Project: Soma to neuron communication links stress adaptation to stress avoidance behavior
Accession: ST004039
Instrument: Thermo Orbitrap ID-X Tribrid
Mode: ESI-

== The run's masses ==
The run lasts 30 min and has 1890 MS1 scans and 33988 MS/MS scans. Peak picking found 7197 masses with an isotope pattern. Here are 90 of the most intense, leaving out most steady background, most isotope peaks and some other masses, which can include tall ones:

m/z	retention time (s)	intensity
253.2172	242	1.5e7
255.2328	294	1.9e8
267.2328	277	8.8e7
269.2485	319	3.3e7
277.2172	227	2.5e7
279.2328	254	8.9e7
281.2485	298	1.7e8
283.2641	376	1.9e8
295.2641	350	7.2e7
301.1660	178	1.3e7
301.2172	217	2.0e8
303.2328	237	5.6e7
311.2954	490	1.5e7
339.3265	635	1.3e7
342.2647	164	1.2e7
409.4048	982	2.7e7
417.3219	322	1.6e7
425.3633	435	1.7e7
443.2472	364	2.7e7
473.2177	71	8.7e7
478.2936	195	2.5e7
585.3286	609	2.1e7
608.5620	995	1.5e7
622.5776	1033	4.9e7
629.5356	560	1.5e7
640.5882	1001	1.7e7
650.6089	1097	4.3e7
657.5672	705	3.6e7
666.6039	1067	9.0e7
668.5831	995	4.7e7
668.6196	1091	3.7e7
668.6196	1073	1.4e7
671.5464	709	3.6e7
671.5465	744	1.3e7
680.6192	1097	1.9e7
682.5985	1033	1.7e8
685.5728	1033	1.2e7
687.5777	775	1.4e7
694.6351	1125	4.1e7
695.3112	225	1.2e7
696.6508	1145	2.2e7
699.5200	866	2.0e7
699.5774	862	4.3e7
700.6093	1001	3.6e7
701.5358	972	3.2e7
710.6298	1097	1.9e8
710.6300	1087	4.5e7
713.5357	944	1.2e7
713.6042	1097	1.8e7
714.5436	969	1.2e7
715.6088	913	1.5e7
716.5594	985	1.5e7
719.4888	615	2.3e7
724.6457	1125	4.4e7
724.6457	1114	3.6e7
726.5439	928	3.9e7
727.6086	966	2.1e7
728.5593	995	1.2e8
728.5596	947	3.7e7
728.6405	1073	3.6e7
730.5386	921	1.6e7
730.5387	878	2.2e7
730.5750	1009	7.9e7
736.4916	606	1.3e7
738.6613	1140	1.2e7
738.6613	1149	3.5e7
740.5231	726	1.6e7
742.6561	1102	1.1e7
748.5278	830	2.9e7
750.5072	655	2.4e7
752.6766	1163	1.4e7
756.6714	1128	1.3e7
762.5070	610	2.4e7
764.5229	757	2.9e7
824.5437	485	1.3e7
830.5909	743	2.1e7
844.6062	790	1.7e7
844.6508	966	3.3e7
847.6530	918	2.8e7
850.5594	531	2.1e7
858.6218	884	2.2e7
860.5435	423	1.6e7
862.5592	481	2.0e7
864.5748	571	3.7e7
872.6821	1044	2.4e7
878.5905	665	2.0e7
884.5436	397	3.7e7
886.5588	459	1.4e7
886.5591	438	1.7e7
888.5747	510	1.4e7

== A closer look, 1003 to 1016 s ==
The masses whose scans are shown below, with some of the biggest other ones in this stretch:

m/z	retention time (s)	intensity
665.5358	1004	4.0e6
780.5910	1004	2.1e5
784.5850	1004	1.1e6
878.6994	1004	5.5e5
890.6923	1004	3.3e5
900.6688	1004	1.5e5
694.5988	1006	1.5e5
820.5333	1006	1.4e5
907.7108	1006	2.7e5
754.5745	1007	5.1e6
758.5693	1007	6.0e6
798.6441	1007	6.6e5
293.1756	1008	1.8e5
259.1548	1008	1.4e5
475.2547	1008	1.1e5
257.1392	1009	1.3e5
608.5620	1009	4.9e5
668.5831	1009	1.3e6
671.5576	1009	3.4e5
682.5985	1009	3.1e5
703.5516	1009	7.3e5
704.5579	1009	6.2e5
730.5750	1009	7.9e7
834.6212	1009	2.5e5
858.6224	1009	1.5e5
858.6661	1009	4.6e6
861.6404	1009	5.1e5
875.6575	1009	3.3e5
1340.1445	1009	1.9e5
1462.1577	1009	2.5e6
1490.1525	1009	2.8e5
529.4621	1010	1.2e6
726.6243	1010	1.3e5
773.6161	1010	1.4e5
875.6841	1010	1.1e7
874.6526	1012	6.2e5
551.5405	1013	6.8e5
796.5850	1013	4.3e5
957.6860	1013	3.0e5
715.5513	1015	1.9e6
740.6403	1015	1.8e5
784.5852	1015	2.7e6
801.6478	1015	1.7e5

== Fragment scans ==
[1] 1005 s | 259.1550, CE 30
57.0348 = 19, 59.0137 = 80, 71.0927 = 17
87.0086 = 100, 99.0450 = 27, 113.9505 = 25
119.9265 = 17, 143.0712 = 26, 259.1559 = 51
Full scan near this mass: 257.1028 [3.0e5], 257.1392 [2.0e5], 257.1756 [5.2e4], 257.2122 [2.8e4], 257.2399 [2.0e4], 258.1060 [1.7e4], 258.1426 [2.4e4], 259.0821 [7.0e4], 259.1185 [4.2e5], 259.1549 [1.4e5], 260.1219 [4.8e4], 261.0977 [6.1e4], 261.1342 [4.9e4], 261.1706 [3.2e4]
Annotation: Composition C13H23O5-; not identified further. (p = 1.00).
Peak assignments:
  57.0348 C3H5O-
  59.0137 C2H3O2-
  87.0086 C3H3O3-
  99.0450 C5H7O2-
  143.0712 C7H11O3-
  259.1559 precursor

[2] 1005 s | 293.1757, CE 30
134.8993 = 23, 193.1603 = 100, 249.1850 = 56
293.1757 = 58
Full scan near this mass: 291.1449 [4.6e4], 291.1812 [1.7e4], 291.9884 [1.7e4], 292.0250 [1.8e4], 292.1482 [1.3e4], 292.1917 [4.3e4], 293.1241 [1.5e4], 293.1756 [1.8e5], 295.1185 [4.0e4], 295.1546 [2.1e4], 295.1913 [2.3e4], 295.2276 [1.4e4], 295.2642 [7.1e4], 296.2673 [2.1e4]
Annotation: C17H25O4-; most likely C17H26O4 as [M-H]-. No structure assigned. (p = 0.84).
Peak assignments:
  193.1603 C13H21O-
  249.1850 C16H25O2- (CO2 lost)
  293.1757 precursor

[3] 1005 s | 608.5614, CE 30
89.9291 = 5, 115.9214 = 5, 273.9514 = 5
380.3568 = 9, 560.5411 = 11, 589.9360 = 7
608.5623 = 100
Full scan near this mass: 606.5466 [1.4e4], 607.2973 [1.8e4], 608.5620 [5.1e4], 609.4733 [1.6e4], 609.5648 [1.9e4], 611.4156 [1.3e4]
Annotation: A weak lead: Cer 38:1;O3, C38H75NO4, [M-H]-.

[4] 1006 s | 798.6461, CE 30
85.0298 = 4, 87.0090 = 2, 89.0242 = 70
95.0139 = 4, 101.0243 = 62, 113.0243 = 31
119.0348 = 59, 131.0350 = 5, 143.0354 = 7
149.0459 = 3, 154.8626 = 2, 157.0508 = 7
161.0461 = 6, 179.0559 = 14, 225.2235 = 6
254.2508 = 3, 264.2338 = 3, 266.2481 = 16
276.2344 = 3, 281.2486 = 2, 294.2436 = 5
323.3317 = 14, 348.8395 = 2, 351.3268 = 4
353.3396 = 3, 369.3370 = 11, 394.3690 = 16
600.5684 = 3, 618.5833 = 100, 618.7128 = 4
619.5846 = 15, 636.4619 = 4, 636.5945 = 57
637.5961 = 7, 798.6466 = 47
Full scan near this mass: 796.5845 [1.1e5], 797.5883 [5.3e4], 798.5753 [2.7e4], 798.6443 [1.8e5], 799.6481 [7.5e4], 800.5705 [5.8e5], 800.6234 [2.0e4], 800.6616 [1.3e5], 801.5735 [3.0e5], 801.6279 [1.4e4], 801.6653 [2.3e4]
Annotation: Lipid HexCer 40:1;O3 (C46H89NO9, [M-H]-); chains and positions are not fixed. (p = 0.92).
Peak assignments:
  89.0242 C3H5O3-
  101.0243 C4H5O3-
  113.0243 C5H5O3-
  119.0348 C4H7O4-
  131.0350 C5H7O4-
  143.0354 C6H7O4-
  157.0508 C7H9O4-
  161.0461 C6H9O5-
  179.0559 C6H11O6-
  266.2481 C17H32NO-
  294.2436 C18H32NO2-
  323.3317 C22H43O-
  351.3268 C23H43O2-
  369.3370 C23H45O3-
  394.3690 C25H48NO2-
  618.5833 C40H76NO3-
  636.5945 C40H78NO4-
  798.6466 precursor

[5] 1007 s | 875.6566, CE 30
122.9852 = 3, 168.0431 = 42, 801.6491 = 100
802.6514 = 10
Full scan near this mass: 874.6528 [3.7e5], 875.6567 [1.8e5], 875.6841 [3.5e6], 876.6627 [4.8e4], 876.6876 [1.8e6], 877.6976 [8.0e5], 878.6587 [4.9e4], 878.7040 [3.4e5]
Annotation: Composition C48H93NO10P-; not identified further. The selected precursor is its M+1 isotope peak. The spectrum may be mixed.

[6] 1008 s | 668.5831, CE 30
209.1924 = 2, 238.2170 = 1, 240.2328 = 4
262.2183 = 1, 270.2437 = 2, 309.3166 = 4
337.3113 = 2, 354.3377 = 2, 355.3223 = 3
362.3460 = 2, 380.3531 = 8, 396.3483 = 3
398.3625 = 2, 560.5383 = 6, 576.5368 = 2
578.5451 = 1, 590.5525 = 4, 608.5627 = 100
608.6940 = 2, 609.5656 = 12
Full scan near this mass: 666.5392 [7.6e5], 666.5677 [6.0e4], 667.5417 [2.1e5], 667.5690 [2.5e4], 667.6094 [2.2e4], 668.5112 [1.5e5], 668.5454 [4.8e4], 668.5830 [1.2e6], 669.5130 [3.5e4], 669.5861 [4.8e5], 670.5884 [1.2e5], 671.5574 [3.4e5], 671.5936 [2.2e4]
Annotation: Composition C40H78NO6-; not identified further. (p = 1.00).
Peak assignments:
  240.2328 C15H30NO-
  309.3166 C21H41O-
  380.3531 C24H46NO2-
  590.5525 C38H72NO3- (C2H6O3 lost)
  608.5627 C38H74NO4- (C2H4O2 lost)

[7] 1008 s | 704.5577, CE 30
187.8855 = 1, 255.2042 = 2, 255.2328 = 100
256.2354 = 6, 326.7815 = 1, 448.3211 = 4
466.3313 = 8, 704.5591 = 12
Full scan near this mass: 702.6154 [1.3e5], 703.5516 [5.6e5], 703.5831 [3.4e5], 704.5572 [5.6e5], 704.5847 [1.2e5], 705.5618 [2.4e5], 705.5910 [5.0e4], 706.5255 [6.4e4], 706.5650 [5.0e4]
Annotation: C39H79NO7P-; most likely C39H80NO7P as [M-H]-. No structure assigned. (p = 0.98).
Peak assignments:
  255.2328 C16H31O2-
  466.3313 C23H49NO6P-
  704.5591 precursor

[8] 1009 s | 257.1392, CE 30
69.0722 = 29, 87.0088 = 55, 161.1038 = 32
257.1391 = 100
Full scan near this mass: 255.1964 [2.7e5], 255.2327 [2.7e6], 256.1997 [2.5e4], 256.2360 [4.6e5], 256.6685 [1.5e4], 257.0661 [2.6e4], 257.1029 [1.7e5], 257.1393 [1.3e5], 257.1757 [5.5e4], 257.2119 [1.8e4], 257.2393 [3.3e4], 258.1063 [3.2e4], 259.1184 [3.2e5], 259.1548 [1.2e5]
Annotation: Composition C13H21O5-; not identified further. This scan alone may not settle the call. The spectrum may be mixed.

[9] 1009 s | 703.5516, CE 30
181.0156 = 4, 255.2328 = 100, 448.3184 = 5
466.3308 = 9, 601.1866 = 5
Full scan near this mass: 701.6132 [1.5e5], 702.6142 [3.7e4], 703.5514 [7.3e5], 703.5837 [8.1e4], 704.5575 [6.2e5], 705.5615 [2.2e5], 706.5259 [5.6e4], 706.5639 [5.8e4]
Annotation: Best ion formula, uncertain: C43H75O7-. This scan alone may not settle the call. (p = 0.83).
Peak assignments:
  255.2328 C16H31O2-

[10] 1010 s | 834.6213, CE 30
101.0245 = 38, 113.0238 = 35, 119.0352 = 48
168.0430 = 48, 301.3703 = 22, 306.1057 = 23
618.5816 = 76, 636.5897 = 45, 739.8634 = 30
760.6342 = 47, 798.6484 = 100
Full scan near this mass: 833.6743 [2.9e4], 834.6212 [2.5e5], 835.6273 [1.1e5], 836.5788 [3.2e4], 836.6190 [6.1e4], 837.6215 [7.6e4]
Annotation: Comes out with scan 4, and together they fit one molecule, C46H89NO9, as [M-H]- there and [M+Cl]- here. A weak lead: HexCer 40:1;O3, C46H89NO9, [M+Cl]-. (p = 0.62).
Peak assignments:
  101.0245 C4H5O3-
  113.0238 C5H5O3-
  119.0352 C4H7O4-
  168.0430 C5H11ClNO3-
  306.1057 C20H17ClN-
  618.5816 C40H76NO3-
  798.6484 C46H88NO9- (HCl lost)

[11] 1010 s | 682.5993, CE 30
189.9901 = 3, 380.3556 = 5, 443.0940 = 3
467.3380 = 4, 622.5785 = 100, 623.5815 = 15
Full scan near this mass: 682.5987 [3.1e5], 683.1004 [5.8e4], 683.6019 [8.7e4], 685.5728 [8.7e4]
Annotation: Composition C41H80NO6-; not identified further. (p = 1.00).
Peak assignments:
  622.5785 C39H76NO4- (C2H4O2 lost)

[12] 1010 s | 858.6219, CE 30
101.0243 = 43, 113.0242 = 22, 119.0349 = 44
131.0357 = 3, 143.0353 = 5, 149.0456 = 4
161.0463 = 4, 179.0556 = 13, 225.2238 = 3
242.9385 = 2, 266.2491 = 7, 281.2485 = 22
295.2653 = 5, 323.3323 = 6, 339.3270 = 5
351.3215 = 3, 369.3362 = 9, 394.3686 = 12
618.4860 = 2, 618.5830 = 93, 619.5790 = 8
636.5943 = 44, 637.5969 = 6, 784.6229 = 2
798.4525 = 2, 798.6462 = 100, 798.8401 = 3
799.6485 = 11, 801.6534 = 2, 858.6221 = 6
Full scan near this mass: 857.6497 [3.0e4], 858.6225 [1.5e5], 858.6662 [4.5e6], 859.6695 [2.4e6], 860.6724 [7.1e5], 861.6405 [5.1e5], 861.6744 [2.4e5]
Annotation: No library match. No confident formula. The spectrum may be mixed.

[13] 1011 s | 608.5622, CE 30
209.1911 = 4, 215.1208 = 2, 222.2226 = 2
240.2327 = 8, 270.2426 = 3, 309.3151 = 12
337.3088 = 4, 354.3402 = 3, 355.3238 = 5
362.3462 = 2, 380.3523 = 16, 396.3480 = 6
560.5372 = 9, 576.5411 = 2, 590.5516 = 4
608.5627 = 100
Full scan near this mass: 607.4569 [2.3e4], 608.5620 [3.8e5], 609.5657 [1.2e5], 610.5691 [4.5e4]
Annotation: Comes out with scan 6, and the two masses fit one molecule, C38H75NO4, as [M+CH3COO]- there and [M-H]- here. So this ion is probably C38H74NO4-.

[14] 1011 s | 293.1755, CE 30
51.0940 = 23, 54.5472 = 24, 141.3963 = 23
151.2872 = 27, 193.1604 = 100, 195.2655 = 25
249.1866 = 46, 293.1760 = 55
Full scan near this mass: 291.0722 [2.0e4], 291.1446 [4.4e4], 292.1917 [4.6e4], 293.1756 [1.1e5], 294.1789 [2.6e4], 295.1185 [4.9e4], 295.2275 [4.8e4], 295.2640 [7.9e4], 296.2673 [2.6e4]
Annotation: C17H25O4-; most likely C17H26O4 as [M-H]-. No structure assigned. This scan alone may not settle the call. (p = 0.78).
Peak assignments:
  193.1604 C13H21O-
  249.1866 C16H25O2- (CO2 lost)
  293.1760 precursor

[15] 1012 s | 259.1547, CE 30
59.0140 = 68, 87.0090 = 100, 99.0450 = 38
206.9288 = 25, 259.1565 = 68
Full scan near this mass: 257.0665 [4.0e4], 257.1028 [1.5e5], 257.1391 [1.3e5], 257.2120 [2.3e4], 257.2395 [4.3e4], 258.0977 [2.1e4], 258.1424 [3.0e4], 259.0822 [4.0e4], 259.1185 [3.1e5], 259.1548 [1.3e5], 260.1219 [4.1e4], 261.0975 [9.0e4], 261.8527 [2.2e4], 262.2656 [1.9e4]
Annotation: Composition C13H23O5-; not identified further. (p = 1.00).
Peak assignments:
  59.0140 C2H3O2-
  87.0090 C3H3O3-
  99.0450 C5H7O2-
  259.1565 precursor

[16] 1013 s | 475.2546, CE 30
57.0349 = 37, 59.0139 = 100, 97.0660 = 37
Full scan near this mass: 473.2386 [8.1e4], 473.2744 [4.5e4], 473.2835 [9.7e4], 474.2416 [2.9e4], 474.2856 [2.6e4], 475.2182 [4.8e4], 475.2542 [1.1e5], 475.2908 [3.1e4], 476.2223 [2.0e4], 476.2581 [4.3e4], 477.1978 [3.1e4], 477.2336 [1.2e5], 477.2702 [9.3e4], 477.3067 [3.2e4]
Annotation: Composition C23H39O10-; not identified further. (p = 0.94).
Peak assignments:
  57.0349 C3H5O-
  59.0139 C2H3O2-
  97.0660 C6H9O-

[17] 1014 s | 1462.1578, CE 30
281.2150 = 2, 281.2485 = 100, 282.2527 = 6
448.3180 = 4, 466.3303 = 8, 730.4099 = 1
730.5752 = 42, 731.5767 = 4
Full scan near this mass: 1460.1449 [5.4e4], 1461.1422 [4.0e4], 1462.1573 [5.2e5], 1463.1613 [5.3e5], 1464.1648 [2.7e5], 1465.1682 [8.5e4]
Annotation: Composition C82H163N2O14P2-; not identified further. This ion alone may not settle the call. (p = 0.98).
Peak assignments:
  281.2485 C18H33O2-
  466.3303 C23H49NO6P-

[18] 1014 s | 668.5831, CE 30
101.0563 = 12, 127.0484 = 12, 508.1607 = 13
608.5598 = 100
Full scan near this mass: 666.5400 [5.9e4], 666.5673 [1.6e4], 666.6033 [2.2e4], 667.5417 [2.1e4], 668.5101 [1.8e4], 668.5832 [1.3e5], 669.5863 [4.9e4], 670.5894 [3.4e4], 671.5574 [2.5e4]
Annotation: Composition C40H78NO6-; not identified further.

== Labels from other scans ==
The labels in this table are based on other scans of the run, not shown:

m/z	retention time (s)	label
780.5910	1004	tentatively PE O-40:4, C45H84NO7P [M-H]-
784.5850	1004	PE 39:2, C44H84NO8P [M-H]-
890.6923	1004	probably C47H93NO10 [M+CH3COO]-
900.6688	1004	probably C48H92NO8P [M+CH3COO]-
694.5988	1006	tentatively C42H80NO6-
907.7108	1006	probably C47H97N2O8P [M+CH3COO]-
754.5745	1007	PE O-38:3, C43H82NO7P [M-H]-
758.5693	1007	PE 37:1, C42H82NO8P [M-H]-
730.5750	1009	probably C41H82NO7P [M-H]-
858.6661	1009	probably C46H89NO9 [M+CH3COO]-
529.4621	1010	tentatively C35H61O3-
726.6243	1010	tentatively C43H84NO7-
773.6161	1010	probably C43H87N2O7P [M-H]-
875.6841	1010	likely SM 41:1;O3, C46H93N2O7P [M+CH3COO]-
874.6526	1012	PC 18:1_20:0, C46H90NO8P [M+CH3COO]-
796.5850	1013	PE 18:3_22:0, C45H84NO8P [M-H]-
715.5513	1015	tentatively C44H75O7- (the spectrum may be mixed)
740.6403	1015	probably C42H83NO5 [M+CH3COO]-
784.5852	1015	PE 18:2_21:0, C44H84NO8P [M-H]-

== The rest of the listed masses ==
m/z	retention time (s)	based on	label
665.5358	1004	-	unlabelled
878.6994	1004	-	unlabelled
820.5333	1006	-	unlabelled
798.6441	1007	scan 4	HexCer 40:1;O3, C46H89NO9 [M-H]-
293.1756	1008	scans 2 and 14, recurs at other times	probably C17H26O4 [M-H]- (perhaps background, or a peak's tail)
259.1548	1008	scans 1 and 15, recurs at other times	C13H23O5- (perhaps background, or a peak's tail)
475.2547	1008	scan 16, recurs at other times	C23H39O10- (perhaps background, or a peak's tail)
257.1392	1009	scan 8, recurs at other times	probably C13H21O5- (the spectrum may be mixed) (perhaps background, or a peak's tail)
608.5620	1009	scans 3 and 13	tentatively Cer 38:1;O3, C38H75NO4 [M-H]-
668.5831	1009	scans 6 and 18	C40H78NO6-
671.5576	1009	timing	probably [M+NO3]- of the molecule that gives 608.5620 (tentatively Cer 38:1;O3)
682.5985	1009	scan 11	C41H80NO6-
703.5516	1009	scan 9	tentatively C43H75O7-
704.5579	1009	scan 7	probably C39H80NO7P [M-H]-
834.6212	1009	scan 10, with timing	probably [M+Cl]- of the molecule that gives 798.6441 (HexCer 40:1;O3)
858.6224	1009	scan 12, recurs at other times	unlabelled (perhaps background, or a peak's tail)
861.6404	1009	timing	probably [M+NO3]- of the molecule that gives 798.6441 (HexCer 40:1;O3)
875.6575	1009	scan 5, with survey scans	probably an isotope peak of 874.6526
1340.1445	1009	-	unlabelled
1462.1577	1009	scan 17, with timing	probably [2M-H]- of the molecule that gives 730.5750 (C41H82NO7P)
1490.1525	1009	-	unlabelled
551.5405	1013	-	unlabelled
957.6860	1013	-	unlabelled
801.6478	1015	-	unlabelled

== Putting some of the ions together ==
- At 1007 s, 3 masses probably come from one molecule, HexCer 40:1;O3 (C46H89NO9): 798.6441 [M-H]-, 834.6212 [M+Cl]- and 861.6404 [M+NO3]-.
- At 1009 s, 2 masses probably come from one molecule, tentatively Cer 38:1;O3 (C38H75NO4): 608.5620 [M-H]- and 671.5576 [M+NO3]-.
- At 1009 s, 2 masses probably come from one molecule, C41H82NO7P: 730.5750 [M-H]- and 1462.1577 [2M-H]-.